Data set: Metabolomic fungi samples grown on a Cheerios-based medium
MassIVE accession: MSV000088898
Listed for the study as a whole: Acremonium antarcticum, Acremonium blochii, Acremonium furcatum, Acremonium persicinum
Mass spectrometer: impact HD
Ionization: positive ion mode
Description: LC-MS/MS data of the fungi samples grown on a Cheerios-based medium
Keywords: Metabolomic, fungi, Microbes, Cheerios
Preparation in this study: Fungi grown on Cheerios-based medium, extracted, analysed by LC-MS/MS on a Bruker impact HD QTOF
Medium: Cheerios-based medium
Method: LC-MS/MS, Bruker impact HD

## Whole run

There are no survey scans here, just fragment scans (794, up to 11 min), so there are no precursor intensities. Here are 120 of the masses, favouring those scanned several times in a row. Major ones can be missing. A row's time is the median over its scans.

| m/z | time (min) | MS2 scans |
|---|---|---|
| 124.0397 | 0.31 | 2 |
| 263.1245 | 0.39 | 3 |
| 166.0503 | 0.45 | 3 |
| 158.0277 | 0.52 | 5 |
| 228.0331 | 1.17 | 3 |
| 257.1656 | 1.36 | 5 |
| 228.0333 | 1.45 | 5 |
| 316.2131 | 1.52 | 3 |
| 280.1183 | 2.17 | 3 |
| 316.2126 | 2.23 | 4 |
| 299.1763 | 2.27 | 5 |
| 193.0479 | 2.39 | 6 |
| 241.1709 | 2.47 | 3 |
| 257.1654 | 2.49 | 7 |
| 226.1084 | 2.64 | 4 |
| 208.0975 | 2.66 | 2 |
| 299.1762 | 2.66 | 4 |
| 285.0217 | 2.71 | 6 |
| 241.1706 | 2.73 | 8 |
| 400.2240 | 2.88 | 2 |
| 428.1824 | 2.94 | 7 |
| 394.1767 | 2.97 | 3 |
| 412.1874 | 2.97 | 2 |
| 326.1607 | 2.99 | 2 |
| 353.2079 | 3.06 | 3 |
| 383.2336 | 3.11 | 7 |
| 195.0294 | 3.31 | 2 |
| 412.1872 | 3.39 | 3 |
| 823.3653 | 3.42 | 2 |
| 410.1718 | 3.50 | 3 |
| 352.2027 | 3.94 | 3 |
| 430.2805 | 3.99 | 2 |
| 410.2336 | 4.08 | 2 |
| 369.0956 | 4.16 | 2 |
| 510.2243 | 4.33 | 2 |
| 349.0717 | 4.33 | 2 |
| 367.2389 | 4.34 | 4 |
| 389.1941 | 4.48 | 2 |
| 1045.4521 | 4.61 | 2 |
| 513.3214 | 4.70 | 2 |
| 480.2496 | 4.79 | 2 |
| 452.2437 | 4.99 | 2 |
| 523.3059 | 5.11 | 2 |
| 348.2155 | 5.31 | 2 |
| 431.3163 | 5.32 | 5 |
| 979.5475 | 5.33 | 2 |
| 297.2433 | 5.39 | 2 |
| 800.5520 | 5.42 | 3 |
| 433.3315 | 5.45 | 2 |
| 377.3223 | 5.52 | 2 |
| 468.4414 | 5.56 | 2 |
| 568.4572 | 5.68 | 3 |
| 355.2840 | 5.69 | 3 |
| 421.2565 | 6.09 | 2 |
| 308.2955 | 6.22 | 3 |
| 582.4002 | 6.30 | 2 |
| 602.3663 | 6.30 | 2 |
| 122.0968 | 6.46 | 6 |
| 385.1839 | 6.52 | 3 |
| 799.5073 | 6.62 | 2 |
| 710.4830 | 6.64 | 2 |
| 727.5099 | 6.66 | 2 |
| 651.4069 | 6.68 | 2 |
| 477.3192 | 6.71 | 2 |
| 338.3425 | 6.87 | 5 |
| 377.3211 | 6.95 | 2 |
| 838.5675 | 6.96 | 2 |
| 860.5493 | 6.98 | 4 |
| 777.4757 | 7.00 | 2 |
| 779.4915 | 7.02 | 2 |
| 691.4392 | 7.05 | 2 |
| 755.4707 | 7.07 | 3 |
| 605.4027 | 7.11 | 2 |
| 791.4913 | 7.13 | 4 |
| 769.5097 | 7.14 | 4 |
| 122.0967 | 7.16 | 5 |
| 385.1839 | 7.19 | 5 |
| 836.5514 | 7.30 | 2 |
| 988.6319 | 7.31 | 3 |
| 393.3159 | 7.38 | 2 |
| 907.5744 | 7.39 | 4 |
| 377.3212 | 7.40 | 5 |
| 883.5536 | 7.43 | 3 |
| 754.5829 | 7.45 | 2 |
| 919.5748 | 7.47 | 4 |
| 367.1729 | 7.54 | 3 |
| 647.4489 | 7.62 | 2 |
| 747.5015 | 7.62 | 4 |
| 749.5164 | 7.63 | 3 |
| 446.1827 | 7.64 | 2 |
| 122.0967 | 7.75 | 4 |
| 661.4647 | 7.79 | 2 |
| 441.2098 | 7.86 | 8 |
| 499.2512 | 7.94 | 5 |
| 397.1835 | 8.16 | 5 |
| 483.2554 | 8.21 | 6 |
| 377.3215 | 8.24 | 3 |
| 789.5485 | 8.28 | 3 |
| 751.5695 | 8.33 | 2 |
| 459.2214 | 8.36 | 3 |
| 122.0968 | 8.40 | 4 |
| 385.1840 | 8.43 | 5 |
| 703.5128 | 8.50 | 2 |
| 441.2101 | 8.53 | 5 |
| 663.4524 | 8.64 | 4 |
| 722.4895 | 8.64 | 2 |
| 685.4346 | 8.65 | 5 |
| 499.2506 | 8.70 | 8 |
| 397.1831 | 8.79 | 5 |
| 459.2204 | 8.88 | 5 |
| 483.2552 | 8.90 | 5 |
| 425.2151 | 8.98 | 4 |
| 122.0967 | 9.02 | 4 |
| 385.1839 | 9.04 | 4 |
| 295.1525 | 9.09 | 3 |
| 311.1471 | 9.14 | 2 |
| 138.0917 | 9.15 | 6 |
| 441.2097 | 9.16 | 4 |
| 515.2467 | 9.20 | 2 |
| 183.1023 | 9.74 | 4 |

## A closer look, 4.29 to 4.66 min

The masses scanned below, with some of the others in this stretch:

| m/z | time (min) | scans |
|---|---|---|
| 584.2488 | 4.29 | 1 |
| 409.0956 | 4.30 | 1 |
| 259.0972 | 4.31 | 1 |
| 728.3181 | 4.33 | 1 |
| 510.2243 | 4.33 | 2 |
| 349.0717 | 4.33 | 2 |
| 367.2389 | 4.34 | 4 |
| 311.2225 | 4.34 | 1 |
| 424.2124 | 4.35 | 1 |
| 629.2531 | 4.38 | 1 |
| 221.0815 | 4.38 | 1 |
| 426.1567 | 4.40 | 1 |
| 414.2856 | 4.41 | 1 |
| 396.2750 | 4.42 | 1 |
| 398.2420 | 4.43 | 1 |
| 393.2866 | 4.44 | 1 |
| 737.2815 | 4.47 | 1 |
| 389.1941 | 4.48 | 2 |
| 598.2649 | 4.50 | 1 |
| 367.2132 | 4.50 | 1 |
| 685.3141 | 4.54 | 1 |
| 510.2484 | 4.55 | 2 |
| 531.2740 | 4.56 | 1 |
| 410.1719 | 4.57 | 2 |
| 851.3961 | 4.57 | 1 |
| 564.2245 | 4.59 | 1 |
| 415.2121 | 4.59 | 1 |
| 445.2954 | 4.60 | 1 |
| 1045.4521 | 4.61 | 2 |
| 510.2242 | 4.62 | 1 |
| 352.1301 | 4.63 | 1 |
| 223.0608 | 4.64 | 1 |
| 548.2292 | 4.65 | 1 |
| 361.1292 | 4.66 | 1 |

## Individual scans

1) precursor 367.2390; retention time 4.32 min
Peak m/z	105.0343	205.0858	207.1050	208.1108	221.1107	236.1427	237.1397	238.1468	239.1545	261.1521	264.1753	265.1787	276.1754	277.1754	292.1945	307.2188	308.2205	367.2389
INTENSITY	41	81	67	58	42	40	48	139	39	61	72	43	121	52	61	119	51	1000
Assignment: Tentative: Fumigaclavine C (C23H30N2O2, [M+H]+), C=CC(C)(C)c1[nH]c2cccc3c2c1CC1C3C(OC(C)=O)C(C)CN1C, or a close isomer. Compound class: Alkaloids and derivatives > Ergoline and derivatives.
Fragment ions:
367.2389 precursor
307.2188 C21H27N2+ (loss of C2H4O2)
292.1945 C20H24N2+•
276.1754 C20H22N+ (loss of C3H9NO2)
264.1753 C19H22N+ (loss of C4H9NO2)
261.1521 C19H19N+•
239.1545 C16H19N2+ (loss of C7H12O2)
238.1468 C16H18N2+•
237.1397 C16H17N2+ (loss of C7H14O2)
207.1050 C15H13N+•

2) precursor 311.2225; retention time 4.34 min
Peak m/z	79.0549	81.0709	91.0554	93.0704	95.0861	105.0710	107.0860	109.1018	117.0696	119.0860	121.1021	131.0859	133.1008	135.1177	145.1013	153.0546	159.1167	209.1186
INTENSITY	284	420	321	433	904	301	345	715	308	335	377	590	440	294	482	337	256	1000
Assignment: Ion formula C18H31O4+; adduct and structure open. Confidence 0.99.
Fragment ions:
209.1186 C12H17O3+ (loss of C6H14O)
159.1167 C12H15+
153.0546 C8H9O3+ (loss of C10H22O)
145.1013 C11H13+
135.1177 C10H15+ (loss of C8H16O4)
133.1008 C10H13+ (loss of C8H18O4)
131.0859 C10H11+
121.1021 C9H13+ (loss of C9H18O4)
119.0860 C9H11+ (loss of C9H20O4)
117.0696 C9H9+
109.1018 C8H13+
107.0860 C8H11+
105.0710 C8H9+
95.0861 C7H11+
93.0704 C7H9+
91.0554 C7H7+
81.0709 C6H9+
79.0549 C6H7+

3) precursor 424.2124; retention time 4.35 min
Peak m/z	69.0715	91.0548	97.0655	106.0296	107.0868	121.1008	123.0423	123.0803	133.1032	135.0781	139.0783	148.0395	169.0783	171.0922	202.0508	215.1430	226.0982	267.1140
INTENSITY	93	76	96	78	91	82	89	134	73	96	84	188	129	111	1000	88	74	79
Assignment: Best ion formula, uncertain: C25H30NO5+. Confidence 0.89.
Fragment ions:
215.1430 C15H19O+
202.0508 C11H8NO3+
148.0395 C8H6NO2+
121.1008 C9H13+
107.0868 C8H11+
106.0296 C6H4NO+
97.0655 C6H9O+
91.0548 C7H7+

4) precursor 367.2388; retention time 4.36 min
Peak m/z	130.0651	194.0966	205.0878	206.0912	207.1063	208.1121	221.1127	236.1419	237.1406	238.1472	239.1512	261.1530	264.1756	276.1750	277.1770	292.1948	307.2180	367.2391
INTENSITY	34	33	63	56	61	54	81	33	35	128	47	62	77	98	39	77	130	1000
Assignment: [M+H]+ of C23H30N2O2. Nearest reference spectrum Fumigaclavine C, C=CC(C)(C)c1[nH]c2cccc3c2c1CC1C3C(OC(C)=O)C(C)CN1C; the fit is partial, so an isomer is as likely. Class: Ergoline and derivatives.
Fragment ions:
367.2391 precursor
307.2180 C21H27N2+ (loss of C2H4O2)
292.1948 C20H24N2+•
276.1750 C20H22N+ (loss of C3H9NO2)
264.1756 C19H22N+ (loss of C4H9NO2)
261.1530 C19H19N+•
238.1472 C16H18N2+•
237.1406 C16H17N2+ (loss of C7H14O2)
208.1121 C15H14N+ (loss of C8H17NO2)
194.0966 C14H12N+ (loss of C9H19NO2)

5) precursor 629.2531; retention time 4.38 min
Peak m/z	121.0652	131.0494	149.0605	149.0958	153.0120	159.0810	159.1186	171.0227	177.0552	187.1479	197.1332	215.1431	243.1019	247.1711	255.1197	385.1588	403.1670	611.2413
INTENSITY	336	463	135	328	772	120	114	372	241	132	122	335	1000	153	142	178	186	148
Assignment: Small ions: 121.0652 C8H9O+.

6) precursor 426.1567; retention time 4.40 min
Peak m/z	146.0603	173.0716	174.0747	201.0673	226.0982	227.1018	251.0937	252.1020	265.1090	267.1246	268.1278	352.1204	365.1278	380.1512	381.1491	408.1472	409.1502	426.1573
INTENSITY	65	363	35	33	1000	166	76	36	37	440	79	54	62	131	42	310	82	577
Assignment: C24H20N5O3+; most likely C24H19N5O3 as [M+H]+. No structure assigned. Confidence 0.82.
Possible structures for C24H19N5O3 [M+H]+ (probability):
CNC(=O)c1cc(Oc2ccc(NC(=O)c3cc(-c4ccccc4)ncn3)cc2)ccn1 (0.14)
other (0.86)
Fragment ions:
426.1573 precursor
408.1472 C24H18N5O2+ (loss of H2O)
380.1512 C23H18N5O+ (loss of CH2O2)
352.1204 C21H14N5O+ (loss of C3H6O2)
267.1246 C15H15N4O+ (loss of C9H5NO2)
251.0937 C14H11N4O+ (loss of C10H9NO2)
226.0982 C13H12N3O+
173.0716 C10H9N2O+
146.0603 C9H8NO+

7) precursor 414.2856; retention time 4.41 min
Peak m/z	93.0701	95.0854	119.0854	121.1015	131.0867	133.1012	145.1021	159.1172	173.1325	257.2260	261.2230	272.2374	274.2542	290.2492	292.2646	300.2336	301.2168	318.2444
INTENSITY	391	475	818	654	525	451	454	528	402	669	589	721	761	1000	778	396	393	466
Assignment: Ion formula C22H40NO6+; adduct and structure open. Confidence 1.00.
Fragment ions:
318.2444 C20H32NO2+
301.2168 C20H29O2+
300.2336 C20H30NO+
292.2646 C19H34NO+ (loss of C3H6O5)
290.2492 C19H32NO+ (loss of C3H8O5)
274.2542 C19H32N+ (loss of C3H8O6)
272.2374 C19H30N+
261.2230 C18H29O+ (loss of C4H11NO5)
173.1325 C13H17+
159.1172 C12H15+
145.1021 C11H13+
133.1012 C10H13+
131.0867 C10H11+
121.1015 C9H13+
119.0854 C9H11+
95.0854 C7H11+
93.0701 C7H9+

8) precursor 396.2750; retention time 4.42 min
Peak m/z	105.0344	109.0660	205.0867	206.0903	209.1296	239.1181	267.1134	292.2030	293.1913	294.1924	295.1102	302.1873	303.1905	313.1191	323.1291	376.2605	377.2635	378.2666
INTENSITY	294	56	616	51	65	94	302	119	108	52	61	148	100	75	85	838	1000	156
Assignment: Best ion formula, uncertain: C22H38NO5+. Much of the strong signal is not assigned to this ion.

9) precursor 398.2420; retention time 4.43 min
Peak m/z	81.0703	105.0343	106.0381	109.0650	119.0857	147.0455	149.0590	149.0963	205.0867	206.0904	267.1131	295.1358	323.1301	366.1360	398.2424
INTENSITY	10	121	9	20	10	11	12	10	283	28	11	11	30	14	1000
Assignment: [M+Na]+ of C21H33N3O3; best candidate, uncertain: CC(C)(C)C(=O)Nc1cc(NC(=O)C(C)(C)C)cc(NC(=O)C(C)(C)C)c1. Confidence 0.61. Likely class: Benzene and substituted derivatives. This ion alone may not settle the call.
Fragment ions:
398.2424 precursor
205.0867 C12H13O3+ (loss of C9H20N3Na)
109.0650 C7H9O+
105.0343 C7H5O+

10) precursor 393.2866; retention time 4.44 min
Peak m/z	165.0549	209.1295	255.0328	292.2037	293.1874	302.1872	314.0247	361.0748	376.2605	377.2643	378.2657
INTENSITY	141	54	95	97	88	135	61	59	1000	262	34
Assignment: Comes out with scan 9, and the two masses fit one molecule, C21H33N3O3, as [M+Na]+ there and [M+NH4]+ here. [M+NH4]+ of C21H33N3O3; best candidate, uncertain: CC(C)(C)C(=O)Nc1cc(NC(=O)C(C)(C)C)cc(NC(=O)C(C)(C)C)c1. Confidence 0.65. Likely class: Benzene and substituted derivatives.
Possible structures for C21H33N3O3 [M+NH4]+ (probability):
CC(C)(C)C(=O)Nc1cc(NC(=O)C(C)(C)C)cc(NC(=O)C(C)(C)C)c1 (0.65)
N-[3,5-bis(2-methylbutanoylamino)phenyl]-2-methylbutanamide, CCC(C)C(=O)Nc1cc(NC(=O)C(C)CC)cc(NC(=O)C(C)CC)c1 (0.05)
other (0.30)
Fragment ions:
376.2605 C21H34N3O3+ (loss of NH3)
293.1874 C16H25N2O3+ (loss of C5H12N2)
292.2037 C16H26N3O2+ (loss of C5H11NO)
209.1295 C11H17N2O2+ (loss of C10H20N2O)
165.0549 C9H9O3+

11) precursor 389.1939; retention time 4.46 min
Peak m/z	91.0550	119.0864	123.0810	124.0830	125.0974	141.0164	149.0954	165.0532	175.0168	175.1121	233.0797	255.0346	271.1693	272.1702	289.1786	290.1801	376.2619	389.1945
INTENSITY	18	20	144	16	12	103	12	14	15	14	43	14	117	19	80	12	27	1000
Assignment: C20H30NaO6+; most likely C20H30O6 as [M+Na]+. No structure assigned. Confidence 0.98.
Fragment ions:
389.1945 precursor
289.1786 C16H26NaO3+ (loss of C4H4O3)
271.1693 C18H23O2+
233.0797 C11H14NaO4+ (loss of C9H16O2)
175.1121 C12H15O+
165.0532 C7H10NaO3+
141.0164 C4H6NaO4+
125.0974 C8H13O+
119.0864 C9H11+
91.0550 C7H7+

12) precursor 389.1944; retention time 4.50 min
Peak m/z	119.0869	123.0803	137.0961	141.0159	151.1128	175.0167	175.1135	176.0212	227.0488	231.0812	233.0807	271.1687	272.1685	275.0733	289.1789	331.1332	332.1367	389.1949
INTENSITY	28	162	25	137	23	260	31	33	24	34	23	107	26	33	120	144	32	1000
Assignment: Ion formula C20H30NaO6+; adduct and structure open. Confidence 0.95.
Fragment ions:
389.1949 precursor
289.1789 C16H26NaO3+ (loss of C4H4O3)
271.1687 C16H24NaO2+ (loss of C4H6O4)
233.0807 C13H13O4+
151.1128 C10H15O+
141.0159 C4H6NaO4+
137.0961 C9H13O+
119.0869 C9H11+

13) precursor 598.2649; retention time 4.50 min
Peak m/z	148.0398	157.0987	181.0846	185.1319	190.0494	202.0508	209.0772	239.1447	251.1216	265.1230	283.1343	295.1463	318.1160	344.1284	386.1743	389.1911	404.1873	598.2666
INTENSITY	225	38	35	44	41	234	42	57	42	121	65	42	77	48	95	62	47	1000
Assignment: C32H40NO10+; most likely C32H39NO10 as [M+H]+. No structure assigned. Confidence 0.91. Likely class: Steroids and steroid derivatives.
Possible structures for C32H39NO10 [M+H]+ (probability):
Pyripyropene B, CCC(=O)OCC1(C)C(OC(C)=O)CCC2(C)C1CC(OC(C)=O)C1(C)Oc3cc(-c4cccnc4)oc(=O)c3C(O)C21 (0.14)
Pyripyropene D, CCC(=O)OC1CCC2(C)C(CC(OC(C)=O)C3(C)Oc4cc(-c5cccnc5)oc(=O)c4C(O)C23)C1(C)COC(C)=O (0.11)
Pyripyropene C, CCC(=O)OC1CC2C(C)(COC(C)=O)C(OC(C)=O)CCC2(C)C2C(O)c3c(cc(-c4cccnc4)oc3=O)OC12C (0.09)
other (0.66)
Fragment ions:
598.2666 precursor
404.1873 C25H26NO4+ (loss of C7H14O6)
389.1911 C29H25O+
386.1743 C22H26O6+•
344.1284 C22H18NO3+
283.1343 C18H19O3+
265.1230 C18H17O2+
239.1447 C17H19O+
202.0508 C11H8NO3+
148.0398 C8H6NO2+

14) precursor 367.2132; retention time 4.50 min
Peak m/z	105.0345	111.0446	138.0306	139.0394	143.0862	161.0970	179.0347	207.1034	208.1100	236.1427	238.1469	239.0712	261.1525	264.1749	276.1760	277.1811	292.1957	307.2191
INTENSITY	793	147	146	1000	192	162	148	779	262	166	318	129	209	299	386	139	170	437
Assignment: Comes out with scan 11, and the two masses fit one molecule, C20H30O6, as [M+Na]+ there and [M+H]+ here. So this ion is probably C20H31O6+.

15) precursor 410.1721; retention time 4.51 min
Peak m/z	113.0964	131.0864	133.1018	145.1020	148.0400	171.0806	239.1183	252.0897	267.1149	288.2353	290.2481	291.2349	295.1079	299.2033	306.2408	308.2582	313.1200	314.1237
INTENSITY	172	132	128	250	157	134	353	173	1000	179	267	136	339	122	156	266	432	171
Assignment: Candidate ion formulas, none certain: C22H24N3O5+ 0.56. The first would be C22H23N3O5 as [M+H]+. Assuming C22H24N3O5+: assigned ions: 313.1200 C17H17N2O4+, 295.1079 C17H15N2O3+, 267.1149 C16H15N2O2+, 239.1183 C15H15N2O+, 171.0806 C12H11O+, 148.0400 C8H6NO2+, 145.1020 C11H13+, 133.1018 C10H13+, 131.0864 C10H11+, 113.0964 C7H13O+.

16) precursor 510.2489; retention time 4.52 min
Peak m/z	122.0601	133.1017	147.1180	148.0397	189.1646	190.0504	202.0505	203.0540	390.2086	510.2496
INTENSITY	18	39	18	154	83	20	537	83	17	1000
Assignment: Ion formula C29H36NO7+; adduct and structure open. Confidence 1.00. Likely class: Steroids and steroid derivatives.
Fragment ions:
510.2496 precursor
202.0505 C11H8NO3+
189.1646 C14H21+
148.0397 C8H6NO2+
133.1017 C10H13+

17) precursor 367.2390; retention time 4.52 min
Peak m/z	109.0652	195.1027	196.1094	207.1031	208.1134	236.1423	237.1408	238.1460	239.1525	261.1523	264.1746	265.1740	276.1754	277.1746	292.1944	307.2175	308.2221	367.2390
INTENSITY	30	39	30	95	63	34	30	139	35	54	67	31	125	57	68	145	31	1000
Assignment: Neutral losses: C2H4O2 to 307.2175, C3H9NO2 to 276.1754. Small ions: 109.0652 C7H9O+.

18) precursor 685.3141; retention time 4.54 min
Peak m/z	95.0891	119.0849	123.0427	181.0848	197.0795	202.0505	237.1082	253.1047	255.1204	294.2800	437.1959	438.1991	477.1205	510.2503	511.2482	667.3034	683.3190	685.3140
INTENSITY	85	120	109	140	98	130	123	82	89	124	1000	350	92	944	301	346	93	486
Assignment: Neutral losses: H2O to 667.3034.

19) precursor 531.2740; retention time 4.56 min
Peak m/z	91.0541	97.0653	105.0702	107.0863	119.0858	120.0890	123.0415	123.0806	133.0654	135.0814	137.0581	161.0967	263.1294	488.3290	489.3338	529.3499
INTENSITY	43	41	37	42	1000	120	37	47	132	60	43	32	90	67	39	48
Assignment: Small ions: 135.0814 C9H11O+, 119.0858 C9H11+.

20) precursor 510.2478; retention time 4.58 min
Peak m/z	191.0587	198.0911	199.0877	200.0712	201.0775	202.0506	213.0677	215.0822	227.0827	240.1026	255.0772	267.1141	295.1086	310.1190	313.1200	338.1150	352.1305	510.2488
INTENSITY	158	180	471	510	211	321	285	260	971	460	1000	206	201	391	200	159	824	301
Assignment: Best ion formula, uncertain: C29H36NO7+. This scan alone may not settle the call. Much of the strong signal is not assigned to this ion.

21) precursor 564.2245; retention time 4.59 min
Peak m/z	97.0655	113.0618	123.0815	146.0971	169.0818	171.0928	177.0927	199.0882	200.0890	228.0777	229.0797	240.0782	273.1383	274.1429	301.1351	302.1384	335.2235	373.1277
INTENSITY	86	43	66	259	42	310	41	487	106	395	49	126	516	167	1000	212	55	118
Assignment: Small ions: 171.0928 C11H11N2+, 146.0971 C10H12N+, 97.0655 C6H9O+.

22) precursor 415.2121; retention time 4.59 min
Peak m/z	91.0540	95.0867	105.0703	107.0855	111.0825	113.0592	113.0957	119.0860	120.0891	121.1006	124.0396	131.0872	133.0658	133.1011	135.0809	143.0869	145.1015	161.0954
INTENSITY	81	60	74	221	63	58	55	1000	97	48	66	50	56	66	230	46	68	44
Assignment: Best ion formula, uncertain: C24H31O6+. Confidence 0.86.
Fragment ions:
145.1015 C11H13+
143.0869 C11H11+
135.0809 C9H11O+
133.1011 C10H13+
133.0658 C9H9O+
119.0860 C9H11+
113.0957 C7H13O+
113.0592 C6H9O2+
107.0855 C8H11+
105.0703 C8H9+
95.0867 C7H11+
91.0540 C7H7+

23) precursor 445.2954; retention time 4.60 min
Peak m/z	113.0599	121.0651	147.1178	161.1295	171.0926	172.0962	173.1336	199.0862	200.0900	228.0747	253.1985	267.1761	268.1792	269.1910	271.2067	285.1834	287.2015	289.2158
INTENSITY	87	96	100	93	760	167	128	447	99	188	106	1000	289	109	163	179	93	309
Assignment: Best ion formula, uncertain: C27H41O5+.

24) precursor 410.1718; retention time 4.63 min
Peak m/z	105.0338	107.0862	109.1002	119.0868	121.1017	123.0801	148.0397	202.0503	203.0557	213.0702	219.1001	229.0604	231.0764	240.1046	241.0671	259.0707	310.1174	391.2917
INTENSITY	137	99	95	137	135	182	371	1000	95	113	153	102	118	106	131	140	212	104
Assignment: Best ion formula, uncertain: C22H24N3O5+. Confidence 0.53.
Fragment ions:
231.0764 C12H11N2O3+ (loss of C10H13NO2)
219.1001 C11H13N3O2+•
213.0702 C17H9+ (loss of C5H15N3O5)
202.0503 C11H8NO3+
148.0397 C8H6NO2+
121.1017 C9H13+
119.0868 C9H11+
107.0862 C8H11+
105.0338 C7H5O+

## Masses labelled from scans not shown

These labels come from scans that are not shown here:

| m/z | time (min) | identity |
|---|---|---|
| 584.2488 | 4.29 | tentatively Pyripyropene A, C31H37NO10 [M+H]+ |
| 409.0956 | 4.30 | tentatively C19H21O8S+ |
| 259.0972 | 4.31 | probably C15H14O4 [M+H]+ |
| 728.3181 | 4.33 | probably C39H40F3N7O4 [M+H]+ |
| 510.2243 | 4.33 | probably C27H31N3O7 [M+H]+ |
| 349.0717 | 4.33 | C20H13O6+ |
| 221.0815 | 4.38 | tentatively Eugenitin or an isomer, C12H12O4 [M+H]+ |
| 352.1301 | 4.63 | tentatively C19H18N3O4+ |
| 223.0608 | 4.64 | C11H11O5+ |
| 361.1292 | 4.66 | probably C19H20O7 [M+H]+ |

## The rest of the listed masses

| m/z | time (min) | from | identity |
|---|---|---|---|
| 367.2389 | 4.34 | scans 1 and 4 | tentatively Fumigaclavine C or an isomer, C23H30N2O2 [M+H]+ |
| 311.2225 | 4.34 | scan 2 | C18H31O4+ |
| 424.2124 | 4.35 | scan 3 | tentatively C25H30NO5+ |
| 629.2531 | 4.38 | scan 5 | unlabelled |
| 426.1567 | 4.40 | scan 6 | probably C24H19N5O3 [M+H]+ |
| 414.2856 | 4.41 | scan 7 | C22H40NO6+ |
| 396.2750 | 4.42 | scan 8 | tentatively C22H38NO5+ (the spectrum may be mixed) |
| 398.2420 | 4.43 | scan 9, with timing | probably [M+Na]+ of the molecule that gives 393.2866 (C21H33N3O3), usually a lab contaminant |
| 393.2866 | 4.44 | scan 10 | tentatively CC(C)(C)C(=O)Nc1cc(NC(=O)C(C)(C)C)cc(NC(=O)C(C)(C)C)c1, C21H33N3O3 [M+NH4]+, usually a lab contaminant |
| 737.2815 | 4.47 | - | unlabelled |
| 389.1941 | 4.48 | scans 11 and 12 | probably C20H30O6 [M+Na]+ |
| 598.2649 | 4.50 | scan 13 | probably C32H39NO10 [M+H]+ |
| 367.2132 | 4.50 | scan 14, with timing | probably [M+H]+ of the molecule that gives 389.1941 (C20H30O6) |
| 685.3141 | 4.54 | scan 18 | unlabelled |
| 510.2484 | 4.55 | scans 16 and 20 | C29H36NO7+ |
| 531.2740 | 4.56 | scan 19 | unlabelled |
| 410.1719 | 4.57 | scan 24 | tentatively C22H24N3O5+ |
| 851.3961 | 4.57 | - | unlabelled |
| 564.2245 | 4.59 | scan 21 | unlabelled |
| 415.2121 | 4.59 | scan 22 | tentatively C24H31O6+ |
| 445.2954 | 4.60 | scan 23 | tentatively C27H41O5+ |
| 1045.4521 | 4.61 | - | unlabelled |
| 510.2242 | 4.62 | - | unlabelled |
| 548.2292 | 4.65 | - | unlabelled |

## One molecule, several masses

- At 4.44 min, 2 masses probably come from one molecule, tentatively CC(C)(C)C(=O)Nc1cc(NC(=O)C(C)(C)C)cc(NC(=O)C(C)(C)C)c1 (C21H33N3O3), usually a lab contaminant: 393.2866 [M+NH4]+ and 398.2420 [M+Na]+.
- At 4.48 min, 2 masses probably come from one molecule, C20H30O6: 389.1941 [M+Na]+ and 367.2132 [M+H]+.